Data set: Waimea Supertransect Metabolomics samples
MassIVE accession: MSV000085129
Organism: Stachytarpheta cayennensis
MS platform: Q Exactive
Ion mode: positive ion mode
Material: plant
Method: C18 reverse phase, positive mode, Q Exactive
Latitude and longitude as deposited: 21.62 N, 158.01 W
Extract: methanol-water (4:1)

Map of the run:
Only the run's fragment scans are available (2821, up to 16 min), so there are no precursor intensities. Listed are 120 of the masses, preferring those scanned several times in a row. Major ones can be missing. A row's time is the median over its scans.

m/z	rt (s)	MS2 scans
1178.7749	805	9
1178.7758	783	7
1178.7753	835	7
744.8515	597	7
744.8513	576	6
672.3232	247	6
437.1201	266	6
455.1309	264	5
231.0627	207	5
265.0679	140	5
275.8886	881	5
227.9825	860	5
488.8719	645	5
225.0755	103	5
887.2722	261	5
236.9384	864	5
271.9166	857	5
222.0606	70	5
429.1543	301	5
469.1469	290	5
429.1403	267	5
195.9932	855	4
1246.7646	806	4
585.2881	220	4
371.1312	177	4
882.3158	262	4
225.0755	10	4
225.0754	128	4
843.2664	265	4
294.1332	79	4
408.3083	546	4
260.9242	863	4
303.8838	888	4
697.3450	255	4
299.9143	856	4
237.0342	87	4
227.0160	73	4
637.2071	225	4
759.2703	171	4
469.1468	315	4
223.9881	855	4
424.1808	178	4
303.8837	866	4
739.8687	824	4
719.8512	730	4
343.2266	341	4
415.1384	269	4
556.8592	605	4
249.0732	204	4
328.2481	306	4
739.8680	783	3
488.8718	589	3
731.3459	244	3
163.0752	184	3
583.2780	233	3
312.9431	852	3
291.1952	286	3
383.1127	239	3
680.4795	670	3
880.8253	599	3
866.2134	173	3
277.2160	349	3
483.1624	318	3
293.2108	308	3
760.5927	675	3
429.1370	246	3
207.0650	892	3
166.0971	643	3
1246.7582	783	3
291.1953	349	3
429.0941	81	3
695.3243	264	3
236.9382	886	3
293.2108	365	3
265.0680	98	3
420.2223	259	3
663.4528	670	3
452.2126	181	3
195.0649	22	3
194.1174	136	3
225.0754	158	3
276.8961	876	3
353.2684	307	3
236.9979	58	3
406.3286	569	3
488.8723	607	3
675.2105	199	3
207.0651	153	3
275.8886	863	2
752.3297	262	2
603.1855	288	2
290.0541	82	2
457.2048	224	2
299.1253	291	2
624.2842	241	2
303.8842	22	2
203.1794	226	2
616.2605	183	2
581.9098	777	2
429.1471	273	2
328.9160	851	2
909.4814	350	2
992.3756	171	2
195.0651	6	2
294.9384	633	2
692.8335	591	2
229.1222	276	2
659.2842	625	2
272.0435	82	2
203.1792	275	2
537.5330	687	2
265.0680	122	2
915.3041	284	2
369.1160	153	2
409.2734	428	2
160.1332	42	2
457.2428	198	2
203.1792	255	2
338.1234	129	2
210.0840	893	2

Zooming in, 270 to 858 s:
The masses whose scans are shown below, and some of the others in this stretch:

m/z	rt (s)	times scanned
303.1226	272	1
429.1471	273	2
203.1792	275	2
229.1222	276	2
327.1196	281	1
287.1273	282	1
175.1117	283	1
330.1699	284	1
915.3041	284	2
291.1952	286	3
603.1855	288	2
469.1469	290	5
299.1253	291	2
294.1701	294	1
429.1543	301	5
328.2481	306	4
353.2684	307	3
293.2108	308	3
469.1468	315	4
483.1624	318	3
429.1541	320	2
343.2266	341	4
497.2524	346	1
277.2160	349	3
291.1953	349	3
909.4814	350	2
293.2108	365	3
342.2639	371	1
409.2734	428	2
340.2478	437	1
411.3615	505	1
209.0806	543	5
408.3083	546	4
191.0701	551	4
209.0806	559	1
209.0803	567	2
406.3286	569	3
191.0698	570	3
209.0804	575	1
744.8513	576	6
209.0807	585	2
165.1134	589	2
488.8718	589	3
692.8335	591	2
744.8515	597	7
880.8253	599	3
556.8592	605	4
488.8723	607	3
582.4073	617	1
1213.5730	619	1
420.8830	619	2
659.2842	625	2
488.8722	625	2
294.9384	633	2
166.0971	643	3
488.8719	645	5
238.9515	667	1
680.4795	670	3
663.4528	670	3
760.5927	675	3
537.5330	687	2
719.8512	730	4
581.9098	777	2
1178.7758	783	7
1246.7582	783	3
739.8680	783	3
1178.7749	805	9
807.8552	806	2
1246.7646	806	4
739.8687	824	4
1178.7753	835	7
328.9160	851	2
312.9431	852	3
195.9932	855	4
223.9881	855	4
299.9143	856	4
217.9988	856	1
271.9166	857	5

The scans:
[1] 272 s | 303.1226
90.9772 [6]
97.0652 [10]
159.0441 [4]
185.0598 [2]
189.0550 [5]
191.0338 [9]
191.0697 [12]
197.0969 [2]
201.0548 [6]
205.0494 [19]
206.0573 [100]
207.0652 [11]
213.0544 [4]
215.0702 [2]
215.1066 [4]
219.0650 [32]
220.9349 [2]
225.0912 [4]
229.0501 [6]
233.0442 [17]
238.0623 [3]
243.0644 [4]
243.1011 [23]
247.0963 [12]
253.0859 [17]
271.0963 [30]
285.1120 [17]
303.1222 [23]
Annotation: Ion formula C17H19O5+; adduct and structure open. Confidence 0.99.
Peaks:
- 97.0652: C6H9O+
- 189.0550: C11H9O3+
- 191.0338: C10H7O4+
- 191.0697: C11H11O3+
- 201.0548: C12H9O3+
- 205.0494: C11H9O4+ (loss of C6H10O)
- 206.0573: C11H10O4+•
- 207.0652: C11H11O4+ (loss of C6H8O)
- 215.1066: C14H15O2+ (loss of C3H4O3)
- 219.0650: C12H11O4+ (loss of C5H8O)
- 225.0912: C15H13O2+ (loss of C2H6O3)
- 229.0501: C13H9O4+ (loss of C4H10O)
- 233.0442: C12H9O5+ (loss of C5H10)
- 243.1011: C15H15O3+ (loss of C2H4O2)
- 247.0963: C14H15O4+ (loss of C3H4O)
- 253.0859: C16H13O3+
- 271.0963: C16H15O4+ (loss of CH4O)
- 285.1120: C17H17O4+ (loss of H2O)
- 303.1222: C17H19O5+ (precursor)

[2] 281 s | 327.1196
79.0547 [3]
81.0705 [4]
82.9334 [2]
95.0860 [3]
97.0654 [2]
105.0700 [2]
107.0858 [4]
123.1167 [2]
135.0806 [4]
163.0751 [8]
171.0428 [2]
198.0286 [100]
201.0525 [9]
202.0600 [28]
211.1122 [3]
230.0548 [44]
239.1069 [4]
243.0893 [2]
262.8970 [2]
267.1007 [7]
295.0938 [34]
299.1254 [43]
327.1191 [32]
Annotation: Precursor loses CO to 299.1254, CH4O to 295.0938.

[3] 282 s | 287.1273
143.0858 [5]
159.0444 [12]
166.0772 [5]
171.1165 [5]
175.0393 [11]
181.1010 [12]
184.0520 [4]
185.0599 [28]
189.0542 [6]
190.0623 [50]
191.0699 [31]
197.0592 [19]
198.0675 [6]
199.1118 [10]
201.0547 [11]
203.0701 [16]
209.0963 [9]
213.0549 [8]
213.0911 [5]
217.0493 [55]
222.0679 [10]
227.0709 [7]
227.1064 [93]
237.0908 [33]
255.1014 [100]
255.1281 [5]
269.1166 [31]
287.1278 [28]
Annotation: Ion formula C17H19O4+; adduct and structure open. Confidence 0.99.
Peaks:
- 143.0858: C11H11+
- 159.0444: C10H7O2+
- 171.1165: C13H15+
- 175.0393: C10H7O3+
- 181.1010: C14H13+
- 185.0599: C12H9O2+
- 189.0542: C11H9O3+ (loss of C6H10O)
- 190.0623: C11H10O3+•
- 191.0699: C11H11O3+ (loss of C6H8O)
- 197.0592: C13H9O2+ (loss of C4H10O2)
- 199.1118: C14H15O+ (loss of C3H4O3)
- 201.0547: C12H9O3+ (loss of C5H10O)
- 203.0701: C12H11O3+ (loss of C5H8O)
- 209.0963: C15H13O+ (loss of C2H6O3)
- 213.0549: C13H9O3+ (loss of C4H10O)
- 213.0911: C14H13O2+ (loss of C3H6O2)
- 217.0493: C12H9O4+ (loss of C5H10)
- 227.0709: C14H11O3+ (loss of C3H8O)
- 227.1064: C15H15O2+ (loss of C2H4O2)
- 237.0908: C16H13O2+
- 255.1014: C16H15O3+ (loss of CH4O)
- 269.1166: C17H17O3+ (loss of H2O)
- 287.1278: C17H19O4+ (precursor)

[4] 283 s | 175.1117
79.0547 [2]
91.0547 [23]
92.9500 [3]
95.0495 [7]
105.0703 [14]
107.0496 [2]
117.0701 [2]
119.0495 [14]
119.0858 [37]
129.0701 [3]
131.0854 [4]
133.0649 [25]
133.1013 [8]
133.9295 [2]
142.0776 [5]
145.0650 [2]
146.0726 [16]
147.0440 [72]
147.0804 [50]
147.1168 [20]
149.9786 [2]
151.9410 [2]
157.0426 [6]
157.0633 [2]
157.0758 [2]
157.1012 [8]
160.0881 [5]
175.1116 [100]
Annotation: Ion formula C12H15O+; adduct and structure open. Confidence 0.99.
Peaks:
- 91.0547: C7H7+ (loss of C5H8O)
- 95.0495: C6H7O+ (loss of C6H8)
- 105.0703: C8H9+ (loss of C4H6O)
- 119.0495: C8H7O+ (loss of C4H8)
- 119.0858: C9H11+ (loss of C3H4O)
- 129.0701: C10H9+ (loss of C2H6O)
- 131.0854: C10H11+ (loss of C2H4O)
- 133.0649: C9H9O+ (loss of C3H6)
- 133.1013: C10H13+ (loss of C2H2O)
- 146.0726: C10H10O+•
- 147.0804: C10H11O+ (loss of C2H4)
- 147.1168: C11H15+ (loss of CO)
- 157.1012: C12H13+ (loss of H2O)
- 175.1116: C12H15O+ (precursor)

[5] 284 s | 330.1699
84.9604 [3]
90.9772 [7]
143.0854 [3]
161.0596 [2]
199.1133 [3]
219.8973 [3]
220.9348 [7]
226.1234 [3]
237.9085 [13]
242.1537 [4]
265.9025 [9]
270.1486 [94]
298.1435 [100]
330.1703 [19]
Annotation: Ion formula C19H24NO4+; adduct and structure open. Confidence 0.97.
Peaks:
- 270.1486: C17H20NO2+ (loss of C2H4O2)
- 298.1435: C18H20NO3+ (loss of CH4O)
- 330.1703: C19H24NO4+ (precursor)

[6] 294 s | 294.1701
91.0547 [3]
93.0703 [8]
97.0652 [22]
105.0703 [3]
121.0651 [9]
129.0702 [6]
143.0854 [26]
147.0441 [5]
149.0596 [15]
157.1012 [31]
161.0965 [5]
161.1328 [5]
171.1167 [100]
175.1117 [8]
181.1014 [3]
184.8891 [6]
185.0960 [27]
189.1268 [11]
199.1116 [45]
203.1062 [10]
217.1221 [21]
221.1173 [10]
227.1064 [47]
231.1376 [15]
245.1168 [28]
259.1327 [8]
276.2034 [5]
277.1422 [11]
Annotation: Ion formula C16H24NO4+; adduct and structure open. Confidence 0.99. Class: Prenol lipids.
Peaks:
- 93.0703: C7H9+
- 97.0652: C6H9O+
- 121.0651: C8H9O+
- 129.0702: C10H9+
- 143.0854: C11H11+
- 147.0441: C9H7O2+
- 149.0596: C9H9O2+
- 157.1012: C12H13+
- 161.0965: C11H13O+
- 161.1328: C12H17+
- 171.1167: C13H15+
- 175.1117: C12H15O+
- 185.0960: C13H13O+
- 189.1268: C13H17O+
- 199.1116: C14H15O+
- 203.1062: C13H15O2+ (loss of C3H9NO2)
- 217.1221: C14H17O2+ (loss of C2H7NO2)
- 221.1173: C13H17O3+ (loss of C3H7NO)
- 227.1064: C15H15O2+
- 231.1376: C15H19O2+ (loss of CH5NO2)
- 245.1168: C15H17O3+
- 259.1327: C16H19O3+ (loss of H2O + NH3)

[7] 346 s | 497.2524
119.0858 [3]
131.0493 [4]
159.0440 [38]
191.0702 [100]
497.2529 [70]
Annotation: Formula candidates: C29H37O7+ 0.88; C21H41N2O9S+ 0.10. Under C29H37O7+: fragments: 191.0702 C11H11O3+, 159.0440 C10H7O2+.

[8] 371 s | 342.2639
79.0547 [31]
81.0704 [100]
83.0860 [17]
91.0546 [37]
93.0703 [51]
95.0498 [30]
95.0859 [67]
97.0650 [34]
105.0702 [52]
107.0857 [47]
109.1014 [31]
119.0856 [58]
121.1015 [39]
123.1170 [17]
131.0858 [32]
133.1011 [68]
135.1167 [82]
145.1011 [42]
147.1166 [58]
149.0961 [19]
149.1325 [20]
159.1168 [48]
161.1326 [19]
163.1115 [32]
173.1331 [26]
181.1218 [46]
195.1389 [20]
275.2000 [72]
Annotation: C19H36NO4+; most likely C19H32O4 as [M+NH4]+. No structure assigned. Confidence 0.98.
Peaks:
- 79.0547: C6H7+
- 81.0704: C6H9+
- 83.0860: C6H11+
- 91.0546: C7H7+
- 93.0703: C7H9+
- 95.0498: C6H7O+
- 95.0859: C7H11+
- 97.0650: C6H9O+
- 105.0702: C8H9+
- 107.0857: C8H11+
- 109.1014: C8H13+
- 119.0856: C9H11+
- 121.1015: C9H13+
- 123.1170: C9H15+
- 131.0858: C10H11+
- 133.1011: C10H13+
- 135.1167: C10H15+
- 145.1011: C11H13+
- 147.1166: C11H15+
- 149.0961: C10H13O+
- 149.1325: C11H17+
- 159.1168: C12H15+
- 161.1326: C12H17+
- 163.1115: C11H15O+
- 173.1331: C13H17+
- 181.1218: C11H17O2+
- 195.1389: C12H19O2+
- 275.2000: C18H27O2+

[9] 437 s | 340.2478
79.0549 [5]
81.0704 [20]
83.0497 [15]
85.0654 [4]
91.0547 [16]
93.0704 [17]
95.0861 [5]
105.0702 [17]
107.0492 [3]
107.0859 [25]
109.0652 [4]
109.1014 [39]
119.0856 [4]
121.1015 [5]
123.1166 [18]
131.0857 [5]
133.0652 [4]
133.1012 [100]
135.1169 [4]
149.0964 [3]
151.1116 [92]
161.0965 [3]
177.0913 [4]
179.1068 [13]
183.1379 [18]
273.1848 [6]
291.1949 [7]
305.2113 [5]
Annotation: Ion formula C19H34NO4+; adduct and structure open. Confidence 1.00.
Peaks:
- 79.0549: C6H7+
- 81.0704: C6H9+
- 83.0497: C5H7O+
- 85.0654: C5H9O+
- 91.0547: C7H7+
- 93.0704: C7H9+
- 95.0861: C7H11+
- 105.0702: C8H9+
- 107.0859: C8H11+
- 109.0652: C7H9O+
- 109.1014: C8H13+
- 121.1015: C9H13+
- 123.1166: C9H15+
- 131.0857: C10H11+
- 133.1012: C10H13+
- 135.1169: C10H15+
- 151.1116: C10H15O+
- 177.0913: C11H13O2+
- 179.1068: C11H15O2+
- 183.1379: C11H19O2+
- 273.1848: C18H25O2+
- 291.1949: C18H27O3+
- 305.2113: C19H29O3+ (loss of H2O + NH3)

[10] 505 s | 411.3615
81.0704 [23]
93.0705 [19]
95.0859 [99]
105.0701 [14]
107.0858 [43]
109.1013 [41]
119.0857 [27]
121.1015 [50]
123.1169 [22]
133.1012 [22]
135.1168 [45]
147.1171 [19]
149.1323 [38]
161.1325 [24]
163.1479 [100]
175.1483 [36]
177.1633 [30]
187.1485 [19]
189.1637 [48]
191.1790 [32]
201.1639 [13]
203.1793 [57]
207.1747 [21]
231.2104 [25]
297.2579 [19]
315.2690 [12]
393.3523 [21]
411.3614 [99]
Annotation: Level 3: related to the [M+H-H2O]+ ion of Katonic acid methyl ester, COC(=O)C1(C)CCC2(C)CCC3(C)C(=CCC4C5(C)CCC(O)C(C)(C)C5CCC43C)C2C1, with -C2H2O (-42.0106 Da). Ion formula C29H47O+. The formula is firmer than the structure.
Peaks:
- 81.0704: C6H9+
- 93.0705: C7H9+
- 95.0859: C7H11+
- 105.0701: C8H9+
- 107.0858: C8H11+
- 109.1013: C8H13+
- 119.0857: C9H11+
- 121.1015: C9H13+
- 123.1169: C9H15+
- 133.1012: C10H13+
- 135.1168: C10H15+
- 147.1171: C11H15+
- 149.1323: C11H17+
- 161.1325: C12H17+
- 163.1479: C12H19+
- 175.1483: C13H19+
- 177.1633: C13H21+
- 187.1485: C14H19+
- 189.1637: C14H21+
- 191.1790: C14H23+
- 201.1639: C15H21+
- 203.1793: C15H23+
- 207.1747: C14H23O+
- 231.2104: C17H27+
- 393.3523: C29H45+ (loss of H2O)
- 411.3614: C29H47O+ (precursor)

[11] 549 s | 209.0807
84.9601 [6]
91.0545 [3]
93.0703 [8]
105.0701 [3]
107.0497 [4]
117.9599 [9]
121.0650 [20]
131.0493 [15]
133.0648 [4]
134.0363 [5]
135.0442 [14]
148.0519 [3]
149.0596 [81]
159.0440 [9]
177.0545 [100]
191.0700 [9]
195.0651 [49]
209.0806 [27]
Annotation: Ion formula C11H13O4+; adduct and structure open. Confidence 1.00.
Peaks:
- 93.0703: C7H9+
- 107.0497: C7H7O+
- 121.0650: C8H9O+ (loss of C3H4O3)
- 131.0493: C9H7O+ (loss of C2H6O3)
- 133.0648: C9H9O+ (loss of C2H4O3)
- 135.0442: C8H7O2+ (loss of C3H6O2)
- 149.0596: C9H9O2+ (loss of C2H4O2)
- 159.0440: C10H7O2+
- 177.0545: C10H9O3+ (loss of CH4O)
- 191.0700: C11H11O3+ (loss of H2O)
- 195.0651: C10H11O4+ (loss of CH2)
- 209.0806: C11H13O4+ (precursor)

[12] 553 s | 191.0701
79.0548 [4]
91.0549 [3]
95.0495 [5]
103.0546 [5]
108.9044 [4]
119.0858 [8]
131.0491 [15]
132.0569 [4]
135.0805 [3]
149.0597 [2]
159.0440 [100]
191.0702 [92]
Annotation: Ion formula C11H11O3+; adduct and structure open. Confidence 1.00.
Peaks:
- 79.0548: C6H7+
- 95.0495: C6H7O+ (loss of C5H4O2)
- 103.0546: C8H7+ (loss of C3H4O3)
- 119.0858: C9H11+ (loss of C2O3)
- 131.0491: C9H7O+ (loss of C2H4O2)
- 159.0440: C10H7O2+ (loss of CH4O)
- 191.0702: C11H11O3+ (precursor)

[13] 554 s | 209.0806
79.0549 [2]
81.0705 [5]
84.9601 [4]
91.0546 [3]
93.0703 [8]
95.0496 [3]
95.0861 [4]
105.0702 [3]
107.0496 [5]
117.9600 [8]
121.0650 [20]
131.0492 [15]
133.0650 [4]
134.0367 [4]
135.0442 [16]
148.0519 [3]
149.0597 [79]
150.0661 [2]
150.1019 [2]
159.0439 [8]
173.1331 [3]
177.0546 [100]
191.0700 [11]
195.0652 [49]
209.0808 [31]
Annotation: Ion formula C11H13O4+; adduct and structure open. Confidence 1.00.
Peaks:
- 81.0705: C6H9+
- 93.0703: C7H9+
- 107.0496: C7H7O+
- 121.0650: C8H9O+ (loss of C3H4O3)
- 131.0492: C9H7O+ (loss of C2H6O3)
- 135.0442: C8H7O2+ (loss of C3H6O2)
- 149.0597: C9H9O2+ (loss of C2H4O2)
- 159.0439: C10H7O2+
- 177.0546: C10H9O3+ (loss of CH4O)
- 191.0700: C11H11O3+ (loss of H2O)
- 195.0652: C10H11O4+ (loss of CH2)
- 209.0808: C11H13O4+ (precursor)

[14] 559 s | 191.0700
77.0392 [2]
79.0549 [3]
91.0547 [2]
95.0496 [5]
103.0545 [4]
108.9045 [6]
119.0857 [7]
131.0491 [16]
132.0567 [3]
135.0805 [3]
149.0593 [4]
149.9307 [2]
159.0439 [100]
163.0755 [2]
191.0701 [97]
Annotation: Ion formula C11H11O3+; adduct and structure open. Confidence 1.00.
Peaks:
- 95.0496: C6H7O+ (loss of C5H4O2)
- 119.0857: C9H11+ (loss of C2O3)
- 131.0491: C9H7O+ (loss of C2H4O2)
- 149.0593: C9H9O2+ (loss of C2H2O)
- 159.0439: C10H7O2+ (loss of CH4O)
- 191.0701: C11H11O3+ (precursor)

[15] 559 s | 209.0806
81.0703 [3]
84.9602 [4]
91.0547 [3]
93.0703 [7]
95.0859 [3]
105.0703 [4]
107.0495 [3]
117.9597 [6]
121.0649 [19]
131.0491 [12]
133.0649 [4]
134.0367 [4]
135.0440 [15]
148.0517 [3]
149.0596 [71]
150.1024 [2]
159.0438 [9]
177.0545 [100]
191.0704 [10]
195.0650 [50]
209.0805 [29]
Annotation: Ion formula C11H13O4+; adduct and structure open. Confidence 1.00.
Peaks:
- 93.0703: C7H9+
- 121.0649: C8H9O+ (loss of C3H4O3)
- 131.0491: C9H7O+ (loss of C2H6O3)
- 135.0440: C8H7O2+ (loss of C3H6O2)
- 149.0596: C9H9O2+ (loss of C2H4O2)
- 159.0438: C10H7O2+
- 177.0545: C10H9O3+ (loss of CH4O)
- 191.0704: C11H11O3+ (loss of H2O)
- 195.0650: C10H11O4+ (loss of CH2)
- 209.0805: C11H13O4+ (precursor)

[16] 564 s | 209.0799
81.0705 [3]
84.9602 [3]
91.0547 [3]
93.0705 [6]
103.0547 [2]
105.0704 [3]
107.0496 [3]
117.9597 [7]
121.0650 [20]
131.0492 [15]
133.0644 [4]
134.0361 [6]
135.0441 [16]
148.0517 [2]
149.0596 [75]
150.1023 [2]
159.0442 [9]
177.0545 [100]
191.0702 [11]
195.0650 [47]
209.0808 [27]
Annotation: Ion formula C11H13O4+; adduct and structure open. Confidence 1.00.
Peaks:
- 93.0705: C7H9+
- 121.0650: C8H9O+ (loss of C3H4O3)
- 131.0492: C9H7O+ (loss of C2H6O3)
- 133.0644: C9H9O+ (loss of C2H4O3)
- 135.0441: C8H7O2+ (loss of C3H6O2)
- 149.0596: C9H9O2+ (loss of C2H4O2)
- 159.0442: C10H7O2+
- 177.0545: C10H9O3+ (loss of CH4O)
- 191.0702: C11H11O3+ (loss of H2O)
- 195.0650: C10H11O4+ (loss of CH2)
- 209.0808: C11H13O4+ (precursor)

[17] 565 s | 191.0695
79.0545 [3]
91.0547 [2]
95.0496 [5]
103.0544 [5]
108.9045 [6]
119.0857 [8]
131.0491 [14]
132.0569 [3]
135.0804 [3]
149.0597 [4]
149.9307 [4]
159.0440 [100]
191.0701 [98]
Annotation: Ion formula C11H11O3+; adduct and structure open. Confidence 1.00.
Peaks:
- 95.0496: C6H7O+ (loss of C5H4O2)
- 103.0544: C8H7+ (loss of C3H4O3)
- 119.0857: C9H11+ (loss of C2O3)
- 131.0491: C9H7O+ (loss of C2H4O2)
- 149.0597: C9H9O2+ (loss of C2H2O)
- 159.0440: C10H7O2+ (loss of CH4O)
- 191.0701: C11H11O3+ (precursor)

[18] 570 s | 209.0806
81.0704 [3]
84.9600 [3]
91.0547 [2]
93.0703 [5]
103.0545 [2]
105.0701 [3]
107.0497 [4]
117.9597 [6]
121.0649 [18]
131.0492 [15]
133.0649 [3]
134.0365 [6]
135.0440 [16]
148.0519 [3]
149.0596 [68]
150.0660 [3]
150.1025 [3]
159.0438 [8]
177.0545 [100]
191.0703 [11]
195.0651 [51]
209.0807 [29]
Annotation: Ion formula C11H13O4+; adduct and structure open. Confidence 1.00.
Peaks:
- 93.0703: C7H9+
- 107.0497: C7H7O+
- 121.0649: C8H9O+ (loss of C3H4O3)
- 131.0492: C9H7O+ (loss of C2H6O3)
- 135.0440: C8H7O2+ (loss of C3H6O2)
- 149.0596: C9H9O2+ (loss of C2H4O2)
- 159.0438: C10H7O2+
- 177.0545: C10H9O3+ (loss of CH4O)
- 191.0703: C11H11O3+ (loss of H2O)
- 195.0651: C10H11O4+ (loss of CH2)
- 209.0807: C11H13O4+ (precursor)

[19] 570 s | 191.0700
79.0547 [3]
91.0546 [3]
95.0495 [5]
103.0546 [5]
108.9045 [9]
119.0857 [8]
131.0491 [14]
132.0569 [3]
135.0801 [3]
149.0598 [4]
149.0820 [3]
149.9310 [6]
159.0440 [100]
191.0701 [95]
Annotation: Ion formula C11H11O3+; adduct and structure open. Confidence 1.00.
Peaks:
- 95.0495: C6H7O+ (loss of C5H4O2)
- 103.0546: C8H7+ (loss of C3H4O3)
- 119.0857: C9H11+ (loss of C2O3)
- 131.0491: C9H7O+ (loss of C2H4O2)
- 159.0440: C10H7O2+ (loss of CH4O)
- 191.0701: C11H11O3+ (precursor)

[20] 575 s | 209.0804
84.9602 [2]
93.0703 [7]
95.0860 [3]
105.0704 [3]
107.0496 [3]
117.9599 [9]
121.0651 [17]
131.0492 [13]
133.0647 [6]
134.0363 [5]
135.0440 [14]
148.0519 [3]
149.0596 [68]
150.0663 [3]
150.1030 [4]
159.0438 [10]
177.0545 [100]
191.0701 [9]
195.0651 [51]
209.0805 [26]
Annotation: Ion formula C11H13O4+; adduct and structure open. Confidence 1.00.
Peaks:
- 93.0703: C7H9+
- 121.0651: C8H9O+ (loss of C3H4O3)
- 131.0492: C9H7O+ (loss of C2H6O3)
- 133.0647: C9H9O+ (loss of C2H4O3)
- 135.0440: C8H7O2+ (loss of C3H6O2)
- 149.0596: C9H9O2+ (loss of C2H4O2)
- 159.0438: C10H7O2+
- 177.0545: C10H9O3+ (loss of CH4O)
- 191.0701: C11H11O3+ (loss of H2O)
- 195.0651: C10H11O4+ (loss of CH2)
- 209.0805: C11H13O4+ (precursor)

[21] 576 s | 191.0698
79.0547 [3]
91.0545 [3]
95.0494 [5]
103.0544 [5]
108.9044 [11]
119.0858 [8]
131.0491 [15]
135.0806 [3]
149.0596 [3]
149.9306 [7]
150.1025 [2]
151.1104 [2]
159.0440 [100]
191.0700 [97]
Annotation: Ion formula C11H11O3+; adduct and structure open. Confidence 1.00.
Peaks:
- 95.0494: C6H7O+ (loss of C5H4O2)
- 103.0544: C8H7+ (loss of C3H4O3)
- 119.0858: C9H11+ (loss of C2O3)
- 131.0491: C9H7O+ (loss of C2H4O2)
- 159.0440: C10H7O2+ (loss of CH4O)
- 191.0700: C11H11O3+ (precursor)

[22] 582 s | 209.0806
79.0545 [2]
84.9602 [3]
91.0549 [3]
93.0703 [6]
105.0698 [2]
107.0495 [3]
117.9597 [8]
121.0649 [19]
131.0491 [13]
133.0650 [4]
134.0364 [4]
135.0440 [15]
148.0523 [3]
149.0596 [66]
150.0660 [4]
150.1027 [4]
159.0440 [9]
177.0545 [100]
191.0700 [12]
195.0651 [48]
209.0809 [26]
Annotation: Ion formula C11H13O4+; adduct and structure open. Confidence 1.00.
Peaks:
- 93.0703: C7H9+
- 121.0649: C8H9O+ (loss of C3H4O3)
- 131.0491: C9H7O+ (loss of C2H6O3)
- 133.0650: C9H9O+ (loss of C2H4O3)
- 135.0440: C8H7O2+ (loss of C3H6O2)
- 149.0596: C9H9O2+ (loss of C2H4O2)
- 159.0440: C10H7O2+
- 177.0545: C10H9O3+ (loss of CH4O)
- 191.0700: C11H11O3+ (loss of H2O)
- 195.0651: C10H11O4+ (loss of CH2)
- 209.0809: C11H13O4+ (precursor)

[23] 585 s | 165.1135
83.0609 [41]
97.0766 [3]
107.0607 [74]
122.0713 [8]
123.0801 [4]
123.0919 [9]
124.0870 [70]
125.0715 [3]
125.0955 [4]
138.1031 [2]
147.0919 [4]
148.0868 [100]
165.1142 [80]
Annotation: Ion formula C8H13N4+; adduct and structure open. Confidence 1.00.
Peaks:
- 83.0609: C4H7N2+ (loss of C4H6N2)
- 107.0607: C6H7N2+ (loss of C2H6N2)
- 122.0713: C6H8N3+ (loss of C2H5N)
- 123.0919: C7H11N2+ (loss of CH2N2)
- 124.0870: C6H10N3+ (loss of C2H3N)
- 148.0868: C8H10N3+ (loss of NH3)
- 165.1142: C8H13N4+ (precursor)

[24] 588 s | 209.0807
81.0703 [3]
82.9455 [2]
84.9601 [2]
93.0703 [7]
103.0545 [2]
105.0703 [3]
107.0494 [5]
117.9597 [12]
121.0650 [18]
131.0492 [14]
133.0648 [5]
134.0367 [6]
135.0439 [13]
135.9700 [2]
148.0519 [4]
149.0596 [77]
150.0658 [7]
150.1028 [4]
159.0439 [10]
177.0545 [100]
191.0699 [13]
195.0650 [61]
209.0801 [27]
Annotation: Ion formula C11H13O4+; adduct and structure open. Confidence 1.00.
Peaks:
- 93.0703: C7H9+
- 107.0494: C7H7O+
- 121.0650: C8H9O+ (loss of C3H4O3)
- 131.0492: C9H7O+ (loss of C2H6O3)
- 133.0648: C9H9O+ (loss of C2H4O3)
- 135.0439: C8H7O2+ (loss of C3H6O2)
- 149.0596: C9H9O2+ (loss of C2H4O2)
- 159.0439: C10H7O2+
- 177.0545: C10H9O3+ (loss of CH4O)
- 191.0699: C11H11O3+ (loss of H2O)
- 195.0650: C10H11O4+ (loss of CH2)
- 209.0801: C11H13O4+ (precursor)

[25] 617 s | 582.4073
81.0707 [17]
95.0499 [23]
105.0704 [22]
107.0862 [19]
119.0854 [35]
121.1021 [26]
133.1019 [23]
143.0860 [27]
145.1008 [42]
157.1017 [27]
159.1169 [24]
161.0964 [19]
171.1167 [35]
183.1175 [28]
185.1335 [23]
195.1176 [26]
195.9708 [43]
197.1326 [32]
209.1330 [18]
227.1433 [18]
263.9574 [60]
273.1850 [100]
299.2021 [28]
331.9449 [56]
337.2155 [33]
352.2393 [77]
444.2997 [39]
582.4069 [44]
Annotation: Fragments with one fitting formula: 171.1167 C13H15+, 159.1169 C12H15+, 157.1017 C12H13+, 143.0860 C11H11+, 119.0854 C9H11+, 105.0704 C8H9+.

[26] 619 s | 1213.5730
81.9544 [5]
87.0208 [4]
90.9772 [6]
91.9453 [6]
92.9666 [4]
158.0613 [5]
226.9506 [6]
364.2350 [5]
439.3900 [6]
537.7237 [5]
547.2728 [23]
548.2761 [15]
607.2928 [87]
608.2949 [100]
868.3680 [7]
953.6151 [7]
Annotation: Best ion formula, uncertain: C72H77N8O10+. Much of the strong signal is not assigned to this ion.

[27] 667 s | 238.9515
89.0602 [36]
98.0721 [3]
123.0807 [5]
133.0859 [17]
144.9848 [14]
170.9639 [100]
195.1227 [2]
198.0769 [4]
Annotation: Unknown.

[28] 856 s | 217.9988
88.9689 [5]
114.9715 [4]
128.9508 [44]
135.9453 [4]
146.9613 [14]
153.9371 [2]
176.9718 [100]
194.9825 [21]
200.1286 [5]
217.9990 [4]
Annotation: Likely inorganic or metal-containing ion. Confidence 0.80.

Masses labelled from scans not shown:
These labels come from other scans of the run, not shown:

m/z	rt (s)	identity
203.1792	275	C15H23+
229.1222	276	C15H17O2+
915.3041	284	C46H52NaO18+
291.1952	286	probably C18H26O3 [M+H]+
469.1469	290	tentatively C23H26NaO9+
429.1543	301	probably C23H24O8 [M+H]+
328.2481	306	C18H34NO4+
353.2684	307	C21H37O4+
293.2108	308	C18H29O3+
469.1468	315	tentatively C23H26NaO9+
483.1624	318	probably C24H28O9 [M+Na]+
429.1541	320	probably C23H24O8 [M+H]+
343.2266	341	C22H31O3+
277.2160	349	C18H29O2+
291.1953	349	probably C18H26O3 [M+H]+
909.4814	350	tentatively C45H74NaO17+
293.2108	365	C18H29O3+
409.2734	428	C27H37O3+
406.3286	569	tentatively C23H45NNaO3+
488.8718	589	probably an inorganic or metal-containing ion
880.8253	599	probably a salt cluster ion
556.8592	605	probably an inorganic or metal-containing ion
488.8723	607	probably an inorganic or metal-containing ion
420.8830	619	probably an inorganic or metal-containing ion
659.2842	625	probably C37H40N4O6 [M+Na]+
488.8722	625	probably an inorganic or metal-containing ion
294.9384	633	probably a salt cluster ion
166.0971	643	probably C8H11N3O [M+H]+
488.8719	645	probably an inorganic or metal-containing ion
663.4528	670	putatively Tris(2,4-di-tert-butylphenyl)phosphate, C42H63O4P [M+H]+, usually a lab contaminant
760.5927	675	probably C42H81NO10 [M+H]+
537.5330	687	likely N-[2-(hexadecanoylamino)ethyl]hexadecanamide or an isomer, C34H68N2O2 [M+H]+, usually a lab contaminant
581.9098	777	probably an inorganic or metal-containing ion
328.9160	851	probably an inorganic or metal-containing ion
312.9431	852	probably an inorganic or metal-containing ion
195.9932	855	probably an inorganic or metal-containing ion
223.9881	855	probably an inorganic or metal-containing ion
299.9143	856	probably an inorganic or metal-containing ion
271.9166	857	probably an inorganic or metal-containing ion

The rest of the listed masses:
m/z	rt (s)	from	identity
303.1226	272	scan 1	C17H19O5+
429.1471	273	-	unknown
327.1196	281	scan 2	unknown
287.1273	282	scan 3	C17H19O4+
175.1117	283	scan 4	C12H15O+
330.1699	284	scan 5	C19H24NO4+
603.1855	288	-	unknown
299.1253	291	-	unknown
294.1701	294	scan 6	C16H24NO4+
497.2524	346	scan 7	unknown
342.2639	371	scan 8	probably C19H32O4 [M+NH4]+
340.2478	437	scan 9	C19H34NO4+
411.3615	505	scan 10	C29H47O+
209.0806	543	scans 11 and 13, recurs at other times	C11H13O4+ (perhaps background, or a peak's tail)
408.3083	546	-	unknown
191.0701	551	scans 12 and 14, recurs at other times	C11H11O3+ (perhaps background, or a peak's tail)
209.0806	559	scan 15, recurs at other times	C11H13O4+ (perhaps background, or a peak's tail)
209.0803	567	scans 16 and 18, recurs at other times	C11H13O4+ (perhaps background, or a peak's tail)
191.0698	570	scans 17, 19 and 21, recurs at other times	C11H11O3+ (perhaps background, or a peak's tail)
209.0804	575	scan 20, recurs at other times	C11H13O4+ (perhaps background, or a peak's tail)
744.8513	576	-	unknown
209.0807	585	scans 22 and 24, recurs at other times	C11H13O4+ (perhaps background, or a peak's tail)
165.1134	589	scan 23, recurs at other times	C8H13N4+ (perhaps background, or a peak's tail)
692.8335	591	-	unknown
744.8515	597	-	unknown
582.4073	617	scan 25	unknown
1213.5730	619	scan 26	tentatively C72H77N8O10+ (the spectrum may be mixed)
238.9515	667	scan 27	unknown
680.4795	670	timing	probably [M+NH4]+ of the molecule that gives 663.4528 (putatively Tris(2,4-di-tert-butylphenyl)phosphate), usually a lab contaminant
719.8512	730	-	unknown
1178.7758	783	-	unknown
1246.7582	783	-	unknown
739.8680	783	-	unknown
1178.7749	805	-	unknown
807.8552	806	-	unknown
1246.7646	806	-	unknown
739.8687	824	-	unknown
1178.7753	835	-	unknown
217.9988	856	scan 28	probably an inorganic or metal-containing ion

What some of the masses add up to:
- At 670 s, 2 masses probably come from one molecule, putatively Tris(2,4-di-tert-butylphenyl)phosphate (C42H63O4P), usually a lab contaminant: 663.4528 [M+H]+ and 680.4795 [M+NH4]+.